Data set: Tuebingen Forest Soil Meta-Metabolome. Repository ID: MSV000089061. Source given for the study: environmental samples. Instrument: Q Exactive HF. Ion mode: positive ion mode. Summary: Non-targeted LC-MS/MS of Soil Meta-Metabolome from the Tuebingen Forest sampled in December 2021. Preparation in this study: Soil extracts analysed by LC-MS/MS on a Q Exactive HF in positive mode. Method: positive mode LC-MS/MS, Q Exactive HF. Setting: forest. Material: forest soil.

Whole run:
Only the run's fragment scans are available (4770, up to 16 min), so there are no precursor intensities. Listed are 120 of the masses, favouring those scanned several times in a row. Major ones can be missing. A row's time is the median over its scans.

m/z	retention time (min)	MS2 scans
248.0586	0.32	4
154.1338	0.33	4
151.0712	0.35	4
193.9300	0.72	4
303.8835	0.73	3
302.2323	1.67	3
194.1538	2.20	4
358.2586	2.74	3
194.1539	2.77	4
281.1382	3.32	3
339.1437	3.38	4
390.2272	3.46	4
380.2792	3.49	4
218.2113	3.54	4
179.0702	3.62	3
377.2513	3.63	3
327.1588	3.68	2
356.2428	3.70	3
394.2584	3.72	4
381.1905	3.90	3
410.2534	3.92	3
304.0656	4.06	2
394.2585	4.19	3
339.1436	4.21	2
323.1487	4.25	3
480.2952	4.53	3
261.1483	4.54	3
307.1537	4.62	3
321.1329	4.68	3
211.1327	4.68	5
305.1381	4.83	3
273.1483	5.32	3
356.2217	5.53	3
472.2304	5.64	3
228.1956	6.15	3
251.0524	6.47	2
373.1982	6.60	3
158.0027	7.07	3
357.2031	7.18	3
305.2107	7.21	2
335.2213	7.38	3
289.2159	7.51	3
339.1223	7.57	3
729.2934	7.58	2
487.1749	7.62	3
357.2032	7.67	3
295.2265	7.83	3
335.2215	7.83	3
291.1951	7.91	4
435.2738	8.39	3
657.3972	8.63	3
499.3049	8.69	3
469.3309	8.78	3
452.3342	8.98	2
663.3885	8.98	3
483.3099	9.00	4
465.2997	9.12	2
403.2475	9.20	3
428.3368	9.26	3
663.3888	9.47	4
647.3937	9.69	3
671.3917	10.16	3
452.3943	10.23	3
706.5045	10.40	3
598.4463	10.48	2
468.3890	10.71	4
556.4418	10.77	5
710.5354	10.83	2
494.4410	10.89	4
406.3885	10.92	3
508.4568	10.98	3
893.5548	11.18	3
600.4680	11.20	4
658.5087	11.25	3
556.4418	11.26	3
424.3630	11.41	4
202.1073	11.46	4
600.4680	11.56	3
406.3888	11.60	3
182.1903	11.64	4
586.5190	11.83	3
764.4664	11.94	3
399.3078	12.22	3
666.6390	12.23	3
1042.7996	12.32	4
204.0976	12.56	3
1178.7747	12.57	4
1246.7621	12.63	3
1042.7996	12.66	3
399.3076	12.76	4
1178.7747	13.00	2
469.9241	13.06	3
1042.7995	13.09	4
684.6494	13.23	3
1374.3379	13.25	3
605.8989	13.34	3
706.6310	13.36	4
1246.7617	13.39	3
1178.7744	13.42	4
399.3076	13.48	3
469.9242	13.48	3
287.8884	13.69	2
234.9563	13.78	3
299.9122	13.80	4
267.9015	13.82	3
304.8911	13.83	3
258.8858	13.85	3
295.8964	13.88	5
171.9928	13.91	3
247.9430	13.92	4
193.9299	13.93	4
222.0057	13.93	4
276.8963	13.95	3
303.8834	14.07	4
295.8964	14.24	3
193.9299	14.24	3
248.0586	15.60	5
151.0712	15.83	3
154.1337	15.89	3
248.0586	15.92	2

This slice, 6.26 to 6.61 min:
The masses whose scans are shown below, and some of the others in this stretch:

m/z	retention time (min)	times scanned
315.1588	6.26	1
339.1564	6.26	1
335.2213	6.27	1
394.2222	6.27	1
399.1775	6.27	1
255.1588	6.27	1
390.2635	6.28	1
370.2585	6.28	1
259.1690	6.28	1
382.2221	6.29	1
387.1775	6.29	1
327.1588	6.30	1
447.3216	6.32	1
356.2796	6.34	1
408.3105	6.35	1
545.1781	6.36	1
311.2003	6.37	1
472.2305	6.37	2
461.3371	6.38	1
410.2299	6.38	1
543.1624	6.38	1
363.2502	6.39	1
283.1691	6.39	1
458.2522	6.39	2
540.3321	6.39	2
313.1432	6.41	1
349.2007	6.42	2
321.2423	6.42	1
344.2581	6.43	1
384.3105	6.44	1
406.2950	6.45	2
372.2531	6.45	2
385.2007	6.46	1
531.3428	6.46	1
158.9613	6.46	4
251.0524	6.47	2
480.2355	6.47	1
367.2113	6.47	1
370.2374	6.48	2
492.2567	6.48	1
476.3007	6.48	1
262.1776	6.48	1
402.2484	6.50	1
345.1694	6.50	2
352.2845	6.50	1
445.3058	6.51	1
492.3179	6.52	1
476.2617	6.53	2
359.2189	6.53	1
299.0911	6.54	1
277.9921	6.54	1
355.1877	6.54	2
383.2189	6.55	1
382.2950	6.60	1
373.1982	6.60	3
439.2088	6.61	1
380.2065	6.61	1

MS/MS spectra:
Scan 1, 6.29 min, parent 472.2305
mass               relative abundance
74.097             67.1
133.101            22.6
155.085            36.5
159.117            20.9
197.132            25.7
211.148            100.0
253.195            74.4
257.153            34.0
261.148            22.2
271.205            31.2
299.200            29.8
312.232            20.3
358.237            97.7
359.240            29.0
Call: Low-mass fragments fit 155.085 C12H11+.

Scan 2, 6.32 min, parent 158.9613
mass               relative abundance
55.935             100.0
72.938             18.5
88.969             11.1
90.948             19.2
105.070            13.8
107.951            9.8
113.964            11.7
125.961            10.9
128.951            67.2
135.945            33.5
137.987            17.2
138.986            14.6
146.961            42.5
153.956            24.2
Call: Reads as salt cluster ion. Confidence 0.80.

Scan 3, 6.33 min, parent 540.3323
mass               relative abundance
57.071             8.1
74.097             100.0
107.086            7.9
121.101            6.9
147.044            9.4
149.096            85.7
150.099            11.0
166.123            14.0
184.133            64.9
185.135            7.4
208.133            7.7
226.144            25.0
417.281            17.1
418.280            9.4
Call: Low-mass fragments fit 166.123 C10H16NO+, 107.086 C8H11+.

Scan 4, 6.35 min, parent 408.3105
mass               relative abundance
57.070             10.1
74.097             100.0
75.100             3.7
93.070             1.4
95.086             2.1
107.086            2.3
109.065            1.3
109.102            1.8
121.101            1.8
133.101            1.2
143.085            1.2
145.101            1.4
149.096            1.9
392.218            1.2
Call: The ion is C24H42NO4+. Confidence 0.95.
Assigned peaks: 74.097 C4H12N+; 57.070 C4H9+

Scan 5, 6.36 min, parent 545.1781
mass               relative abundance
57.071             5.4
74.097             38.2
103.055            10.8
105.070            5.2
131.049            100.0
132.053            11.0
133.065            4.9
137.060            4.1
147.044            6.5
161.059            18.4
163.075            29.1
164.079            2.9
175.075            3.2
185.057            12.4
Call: Low-mass fragments fit 105.070 C8H9+, 103.055 C8H7+.

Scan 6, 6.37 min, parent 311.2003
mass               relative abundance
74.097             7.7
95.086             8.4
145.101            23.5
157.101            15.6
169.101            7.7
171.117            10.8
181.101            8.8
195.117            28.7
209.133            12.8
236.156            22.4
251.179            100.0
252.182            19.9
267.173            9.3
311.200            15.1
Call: The ion is C21H27O2+. Confidence 1.00.
Chance of each structure: 0.14 Methyl 7,15-dihydroxydehydroabietate, COC(=O)C1(C)CCCC2(C)c3ccc(C(C)(C)O)cc3C(O)CC12 as [M+H-2H2O]+; 0.14 COC(=O)C1(C)CCCC2(C)C1=CC(O)c1cc(C(C)C)ccc12 as [M+H-H2O]+; 0.72 other
Assigned peaks: 311.200 precursor; 251.179 C19H23+ loss of C2H4O2; 236.156 C18H20+•; 209.133 C16H17+; 195.117 C15H15+; 181.101 C14H13+; 169.101 C13H13+; 157.101 C12H13+; 95.086 C7H11+

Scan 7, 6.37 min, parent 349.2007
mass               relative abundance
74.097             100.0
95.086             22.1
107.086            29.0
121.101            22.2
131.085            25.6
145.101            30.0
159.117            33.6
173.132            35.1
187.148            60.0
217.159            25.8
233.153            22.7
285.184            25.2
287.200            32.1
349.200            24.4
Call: Ion C20H29O5+, likely [M+H]+ of C20H28O5; structure open. Confidence 0.85.
Assigned peaks: 349.200 precursor; 287.200 C19H27O2+ loss of CH2O3; 285.184 C19H25O2+ loss of CH2O2 + H2O; 233.153 C15H21O2+; 217.159 C15H21O+; 187.148 C14H19+; 107.086 C8H11+; 95.086 C7H11+

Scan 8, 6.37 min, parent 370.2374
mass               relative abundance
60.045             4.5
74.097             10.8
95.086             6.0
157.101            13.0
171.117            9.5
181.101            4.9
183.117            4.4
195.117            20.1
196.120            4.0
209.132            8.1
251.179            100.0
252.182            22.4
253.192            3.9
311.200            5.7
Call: Tentative composition C23H32NO3+. Confidence 0.61.
Assigned peaks: 311.200 C21H27O2+ loss of C2H5NO; 251.179 C19H23+; 209.132 C16H17+; 195.117 C15H15+; 183.117 C14H15+; 181.101 C14H13+; 157.101 C12H13+; 95.086 C7H11+; 74.097 C4H12N+; 60.045 C2H6NO+

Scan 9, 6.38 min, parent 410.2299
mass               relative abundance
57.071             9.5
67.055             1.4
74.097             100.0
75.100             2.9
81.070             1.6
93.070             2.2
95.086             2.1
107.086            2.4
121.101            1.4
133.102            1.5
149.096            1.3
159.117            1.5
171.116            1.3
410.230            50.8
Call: The ion is C23H33NNaO4+. Another ion of the same compound would help confirm this. Confidence 0.93.
Assigned peaks: 410.230 precursor; 74.097 C4H12N+; 57.071 C4H9+

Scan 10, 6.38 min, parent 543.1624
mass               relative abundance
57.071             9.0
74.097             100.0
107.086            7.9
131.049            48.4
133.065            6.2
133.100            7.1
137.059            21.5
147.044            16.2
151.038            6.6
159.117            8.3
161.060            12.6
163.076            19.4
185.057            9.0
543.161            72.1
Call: Ion C29H28NaO9+, likely [M+Na]+ of C29H28O9; structure open. Another ion of the same compound would help confirm this. Confidence 0.85.
Assigned peaks: 543.161 precursor; 185.057 C10H10NaO2+; 163.076 C10H11O2+; 161.060 C10H9O2+; 151.038 C8H7O3+; 147.044 C9H7O2+; 137.059 C8H9O2+; 133.065 C9H9O+; 131.049 C9H7O+; 107.086 C8H11+; 57.071 C4H9+

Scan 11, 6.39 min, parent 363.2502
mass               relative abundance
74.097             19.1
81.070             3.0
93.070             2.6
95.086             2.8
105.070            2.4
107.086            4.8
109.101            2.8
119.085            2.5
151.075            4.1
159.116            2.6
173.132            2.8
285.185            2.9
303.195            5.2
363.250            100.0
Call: Ion C20H36NaO4+, likely [M+Na]+ of C20H36O4; structure open. This scan alone may not settle the call. Confidence 0.87.
Assigned peaks: 363.250 precursor; 151.075 C9H11O2+; 119.085 C9H11+; 109.101 C8H13+; 107.086 C8H11+; 105.070 C8H9+; 95.086 C7H11+; 93.070 C7H9+; 81.070 C6H9+

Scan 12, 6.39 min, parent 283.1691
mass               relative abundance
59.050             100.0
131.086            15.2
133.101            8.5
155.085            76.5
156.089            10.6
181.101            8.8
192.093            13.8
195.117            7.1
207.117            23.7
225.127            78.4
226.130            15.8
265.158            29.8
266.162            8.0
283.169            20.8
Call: The ion is C19H23O2+. Confidence 1.00.
Assigned peaks: 283.169 precursor; 265.158 C19H21O+ loss of H2O; 225.127 C16H17O+ loss of C3H6O; 207.117 C16H15+ loss of C3H8O2; 195.117 C15H15+ loss of C4H8O2; 192.093 C15H12+•; 181.101 C14H13+; 155.085 C12H11+; 59.050 C3H7O+

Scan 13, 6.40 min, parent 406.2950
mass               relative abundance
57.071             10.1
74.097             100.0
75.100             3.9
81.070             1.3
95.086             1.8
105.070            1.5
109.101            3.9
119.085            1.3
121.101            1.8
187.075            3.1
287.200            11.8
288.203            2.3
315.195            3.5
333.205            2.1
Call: Tentative composition C24H40NO4+. Confidence 0.61.
Assigned peaks: 287.200 C19H27O2+; 74.097 C4H12N+; 57.071 C4H9+

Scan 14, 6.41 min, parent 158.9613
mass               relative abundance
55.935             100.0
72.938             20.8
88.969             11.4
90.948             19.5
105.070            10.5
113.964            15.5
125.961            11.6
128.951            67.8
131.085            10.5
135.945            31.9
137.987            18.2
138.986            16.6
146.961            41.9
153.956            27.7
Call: Reads as salt cluster ion. Confidence 0.80.

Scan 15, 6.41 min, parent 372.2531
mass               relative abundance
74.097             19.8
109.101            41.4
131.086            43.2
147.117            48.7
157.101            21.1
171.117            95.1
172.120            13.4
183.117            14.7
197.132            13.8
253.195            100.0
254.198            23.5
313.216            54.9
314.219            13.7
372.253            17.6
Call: Ion C23H34NO3+, likely [M+H]+ of C23H33NO3; structure open. Confidence 0.85.
Assigned peaks: 372.253 precursor; 313.216 C21H29O2+ loss of C2H5NO; 253.195 C19H25+; 197.132 C15H17+; 183.117 C14H15+; 157.101 C12H13+; 109.101 C8H13+; 74.097 C4H12N+

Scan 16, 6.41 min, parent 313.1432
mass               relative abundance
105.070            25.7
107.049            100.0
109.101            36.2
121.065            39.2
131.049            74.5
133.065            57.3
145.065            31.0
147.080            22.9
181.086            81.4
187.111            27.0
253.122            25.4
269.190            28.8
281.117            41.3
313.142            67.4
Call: The ion is C19H21O4+. Confidence 0.99.
Assigned peaks: 313.142 precursor; 281.117 C18H17O3+ loss of CH4O; 253.122 C17H17O2+ loss of C2H4O2; 187.111 C13H15O+; 181.086 C10H13O3+; 147.080 C10H11O+; 145.065 C10H9O+; 133.065 C9H9O+; 131.049 C9H7O+; 121.065 C8H9O+; 109.101 C8H13+; 107.049 C7H7O+; 105.070 C8H9+

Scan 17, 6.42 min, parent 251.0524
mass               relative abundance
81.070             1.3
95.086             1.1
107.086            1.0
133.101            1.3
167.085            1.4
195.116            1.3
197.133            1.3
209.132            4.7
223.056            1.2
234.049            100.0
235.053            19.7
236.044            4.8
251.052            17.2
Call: Tentative composition C10H12NaO6+. Confidence 0.75.
Assigned peaks: 251.052 precursor; 234.049 C10H11NaO5+•

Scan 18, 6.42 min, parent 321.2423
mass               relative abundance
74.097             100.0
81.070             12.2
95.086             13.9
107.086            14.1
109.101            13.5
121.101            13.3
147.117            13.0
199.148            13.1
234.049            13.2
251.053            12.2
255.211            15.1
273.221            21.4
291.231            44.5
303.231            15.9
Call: Ion C20H33O3+, likely [M+H]+ of C20H32O3; structure open. Confidence 0.86.
Assigned peaks: 291.231 C19H31O2+ loss of CH2O; 273.221 C19H29O+ loss of CH4O2; 255.211 C19H27+; 109.101 C8H13+; 107.086 C8H11+; 95.086 C7H11+; 81.070 C6H9+

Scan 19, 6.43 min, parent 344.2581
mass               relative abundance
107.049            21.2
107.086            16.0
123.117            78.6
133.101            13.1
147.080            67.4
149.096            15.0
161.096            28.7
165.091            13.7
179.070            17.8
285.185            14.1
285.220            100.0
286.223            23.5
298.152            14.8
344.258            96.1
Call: Ion C22H34NO2+, likely [M+H]+ of C22H33NO2; structure open. Confidence 0.74.
Assigned peaks: 344.258 precursor; 285.185 C19H25O2+ loss of C3H9N; 165.091 C10H13O2+; 161.096 C11H13O+; 147.080 C10H11O+; 123.117 C9H15+; 107.086 C8H11+; 107.049 C7H7O+

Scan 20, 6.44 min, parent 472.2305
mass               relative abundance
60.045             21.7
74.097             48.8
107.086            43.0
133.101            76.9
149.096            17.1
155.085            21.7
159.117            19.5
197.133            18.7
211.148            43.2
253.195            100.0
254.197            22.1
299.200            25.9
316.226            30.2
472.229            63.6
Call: Low-mass fragments fit 107.086 C8H11+, 74.097 C4H12N+.

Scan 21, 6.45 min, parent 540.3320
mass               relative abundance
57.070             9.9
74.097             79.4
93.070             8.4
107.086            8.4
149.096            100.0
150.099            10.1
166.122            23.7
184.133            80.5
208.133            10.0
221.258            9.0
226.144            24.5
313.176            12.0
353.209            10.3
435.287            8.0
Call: Tentative composition C32H46NO6+. Another ion of the same compound would help confirm this. Confidence 0.57.
Assigned peaks: 226.144 C12H20NO3+; 208.133 C12H18NO2+; 184.133 C10H18NO2+; 166.122 C10H16NO+; 107.086 C8H11+; 93.070 C7H9+; 74.097 C4H12N+; 57.070 C4H9+

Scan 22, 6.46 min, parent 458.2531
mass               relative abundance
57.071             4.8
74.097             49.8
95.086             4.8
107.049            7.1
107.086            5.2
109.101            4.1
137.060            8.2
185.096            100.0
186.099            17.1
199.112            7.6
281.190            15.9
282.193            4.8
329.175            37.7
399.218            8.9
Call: Tentative composition C26H36NO6+. Confidence 0.82.
Assigned peaks: 329.175 C20H25O4+; 281.190 C20H25O+; 199.112 C14H15O+; 185.096 C13H13O+; 137.060 C8H9O2+; 109.101 C8H13+; 107.086 C8H11+; 107.049 C7H7O+; 95.086 C7H11+; 57.071 C4H9+

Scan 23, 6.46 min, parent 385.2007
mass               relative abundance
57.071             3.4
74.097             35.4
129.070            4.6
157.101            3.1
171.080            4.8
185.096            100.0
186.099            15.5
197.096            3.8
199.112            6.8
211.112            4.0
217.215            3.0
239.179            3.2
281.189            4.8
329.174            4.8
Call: Ion C23H29O5+, likely [M+H]+ of C23H28O5; structure open. Confidence 0.77.
Assigned peaks: 329.174 C20H25O4+ loss of C3H4O; 281.189 C20H25O+; 199.112 C14H15O+; 185.096 C13H13O+; 171.080 C12H11O+; 129.070 C10H9+

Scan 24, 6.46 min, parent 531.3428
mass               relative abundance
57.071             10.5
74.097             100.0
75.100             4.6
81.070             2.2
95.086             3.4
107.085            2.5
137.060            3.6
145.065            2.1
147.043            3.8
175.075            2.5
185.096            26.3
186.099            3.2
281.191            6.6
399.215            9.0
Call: Tentative composition C33H48NaO4+. Another ion of the same compound would help confirm this. Much of the strong signal is not assigned to this ion.

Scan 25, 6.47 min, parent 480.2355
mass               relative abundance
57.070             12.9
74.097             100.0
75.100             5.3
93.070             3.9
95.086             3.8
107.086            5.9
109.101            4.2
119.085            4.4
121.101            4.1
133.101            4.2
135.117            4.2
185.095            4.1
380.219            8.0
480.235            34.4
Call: Tentative composition C26H35NNaO6+. Another ion of the same compound would help confirm this. Confidence 0.80.
Assigned peaks: 480.235 precursor; 380.219 C22H31NNaO3+; 119.085 C9H11+; 109.101 C8H13+; 107.086 C8H11+; 74.097 C4H12N+; 57.070 C4H9+

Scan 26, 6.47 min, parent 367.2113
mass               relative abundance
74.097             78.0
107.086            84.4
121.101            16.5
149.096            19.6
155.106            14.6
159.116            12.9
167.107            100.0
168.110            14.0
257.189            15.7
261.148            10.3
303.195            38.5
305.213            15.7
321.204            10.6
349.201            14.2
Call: Ion C20H31O6+, likely [M+H]+ of C20H30O6; structure open. Confidence 0.89.
Assigned peaks: 349.201 C20H29O5+ loss of H2O; 303.195 C19H27O3+ loss of CH2O2 + H2O; 257.189 C18H25O+; 167.107 C10H15O2+; 155.106 C9H15O2+; 107.086 C8H11+

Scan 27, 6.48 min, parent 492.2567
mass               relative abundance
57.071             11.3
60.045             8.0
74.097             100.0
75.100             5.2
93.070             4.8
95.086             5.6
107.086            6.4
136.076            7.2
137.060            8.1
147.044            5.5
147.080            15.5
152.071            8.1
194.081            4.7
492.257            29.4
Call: Low-mass fragments fit 152.071 C8H10NO2+, 147.080 C10H11O+, 137.060 C8H9O2+, 136.076 C8H10NO+, 107.086 C8H11+, 95.086 C7H11+.

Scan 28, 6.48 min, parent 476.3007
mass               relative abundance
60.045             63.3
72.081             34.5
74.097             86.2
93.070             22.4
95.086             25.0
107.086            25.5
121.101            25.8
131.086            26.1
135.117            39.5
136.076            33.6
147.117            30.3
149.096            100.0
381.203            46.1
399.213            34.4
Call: Tentative composition C27H42NO6+. Confidence 0.58.
Assigned peaks: 136.076 C8H10NO+; 107.086 C8H11+; 95.086 C7H11+; 93.070 C7H9+; 74.097 C4H12N+; 72.081 C4H10N+; 60.045 C2H6NO+

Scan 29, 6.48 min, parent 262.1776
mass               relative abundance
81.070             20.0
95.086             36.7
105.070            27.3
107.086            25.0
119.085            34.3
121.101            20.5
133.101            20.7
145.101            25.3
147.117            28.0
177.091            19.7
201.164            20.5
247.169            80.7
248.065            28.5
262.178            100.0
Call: The ion is C14H25NNaO2+. Another ion of the same compound would help confirm this. Confidence 0.97.
Assigned peaks: 262.178 precursor; 119.085 C9H11+; 107.086 C8H11+; 105.070 C8H9+; 95.086 C7H11+; 81.070 C6H9+

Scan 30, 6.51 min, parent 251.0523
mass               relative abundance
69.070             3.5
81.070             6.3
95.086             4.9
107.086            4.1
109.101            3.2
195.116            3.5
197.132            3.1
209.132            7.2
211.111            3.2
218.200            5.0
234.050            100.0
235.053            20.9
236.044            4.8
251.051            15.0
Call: Tentative composition C10H12NaO6+. Confidence 0.75.
Assigned peaks: 251.051 precursor; 234.050 C10H11NaO5+•; 95.086 C7H11+; 81.070 C6H9+

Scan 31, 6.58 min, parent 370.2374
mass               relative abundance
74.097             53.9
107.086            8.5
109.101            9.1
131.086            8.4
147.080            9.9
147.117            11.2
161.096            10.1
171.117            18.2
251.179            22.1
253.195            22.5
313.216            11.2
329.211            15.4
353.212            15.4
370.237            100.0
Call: The ion is C23H32NO3+. Confidence 0.92.
Assigned peaks: 370.237 precursor; 353.212 C23H29O3+ loss of NH3; 329.211 C21H29O3+ loss of C2H3N; 313.216 C21H29O2+ loss of C2H3NO; 253.195 C19H25+; 251.179 C19H23+; 161.096 C11H13O+; 147.080 C10H11O+; 109.101 C8H13+; 107.086 C8H11+; 74.097 C4H12N+

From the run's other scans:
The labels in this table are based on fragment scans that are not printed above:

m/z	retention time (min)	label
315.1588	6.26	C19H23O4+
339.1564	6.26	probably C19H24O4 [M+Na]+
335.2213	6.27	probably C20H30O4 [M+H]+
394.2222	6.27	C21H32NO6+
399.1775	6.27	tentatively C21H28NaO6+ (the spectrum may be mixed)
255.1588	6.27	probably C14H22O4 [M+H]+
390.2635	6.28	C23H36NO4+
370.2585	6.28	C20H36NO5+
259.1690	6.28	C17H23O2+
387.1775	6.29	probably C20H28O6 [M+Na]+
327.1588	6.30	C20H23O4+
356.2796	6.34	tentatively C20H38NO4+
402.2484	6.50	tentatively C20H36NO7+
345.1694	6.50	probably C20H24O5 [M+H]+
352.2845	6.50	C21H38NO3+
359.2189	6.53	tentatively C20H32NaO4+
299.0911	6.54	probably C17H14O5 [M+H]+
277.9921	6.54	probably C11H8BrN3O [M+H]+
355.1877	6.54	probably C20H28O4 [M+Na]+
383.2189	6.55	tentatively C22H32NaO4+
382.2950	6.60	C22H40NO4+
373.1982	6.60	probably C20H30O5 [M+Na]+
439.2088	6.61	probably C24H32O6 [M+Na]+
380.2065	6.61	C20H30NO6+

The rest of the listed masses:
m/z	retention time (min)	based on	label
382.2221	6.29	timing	probably [M+NH4]+ of the molecule that gives 387.1775 (C20H28O6)
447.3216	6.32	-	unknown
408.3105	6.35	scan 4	C24H42NO4+
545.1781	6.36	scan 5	unknown
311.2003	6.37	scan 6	C21H27O2+
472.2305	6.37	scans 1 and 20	unknown
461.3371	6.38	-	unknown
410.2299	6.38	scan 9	probably C23H33NNaO4+
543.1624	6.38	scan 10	probably C29H28O9 [M+Na]+
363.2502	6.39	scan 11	probably C20H36O4 [M+Na]+
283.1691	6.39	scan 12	C19H23O2+
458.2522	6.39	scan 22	tentatively C26H36NO6+
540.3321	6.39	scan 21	tentatively C32H46NO6+
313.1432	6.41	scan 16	C19H21O4+
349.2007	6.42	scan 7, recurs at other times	probably C20H28O5 [M+H]+ (perhaps background, or a peak's tail)
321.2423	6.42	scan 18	probably C20H32O3 [M+H]+
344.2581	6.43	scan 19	probably C22H33NO2 [M+H]+
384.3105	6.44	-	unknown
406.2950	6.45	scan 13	tentatively C24H40NO4+
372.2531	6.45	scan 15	probably C23H33NO3 [M+H]+
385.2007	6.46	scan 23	probably C23H28O5 [M+H]+
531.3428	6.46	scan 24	tentatively C33H48NaO4+ (the spectrum may be mixed)
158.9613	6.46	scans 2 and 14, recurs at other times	probably a salt cluster ion (perhaps background, or a peak's tail)
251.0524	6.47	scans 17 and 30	tentatively C10H12NaO6+
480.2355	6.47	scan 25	tentatively C26H35NNaO6+
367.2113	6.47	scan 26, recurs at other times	probably C20H30O6 [M+H]+ (perhaps background, or a peak's tail)
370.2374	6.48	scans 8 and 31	tentatively C23H32NO3+
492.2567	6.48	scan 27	unknown
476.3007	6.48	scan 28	tentatively C27H42NO6+
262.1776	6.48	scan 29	probably C14H25NNaO2+
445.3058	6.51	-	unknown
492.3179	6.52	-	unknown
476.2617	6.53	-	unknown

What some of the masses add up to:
- At 6.29 min, 2 masses probably come from one molecule, C20H28O6: 387.1775 [M+Na]+ and 382.2221 [M+NH4]+.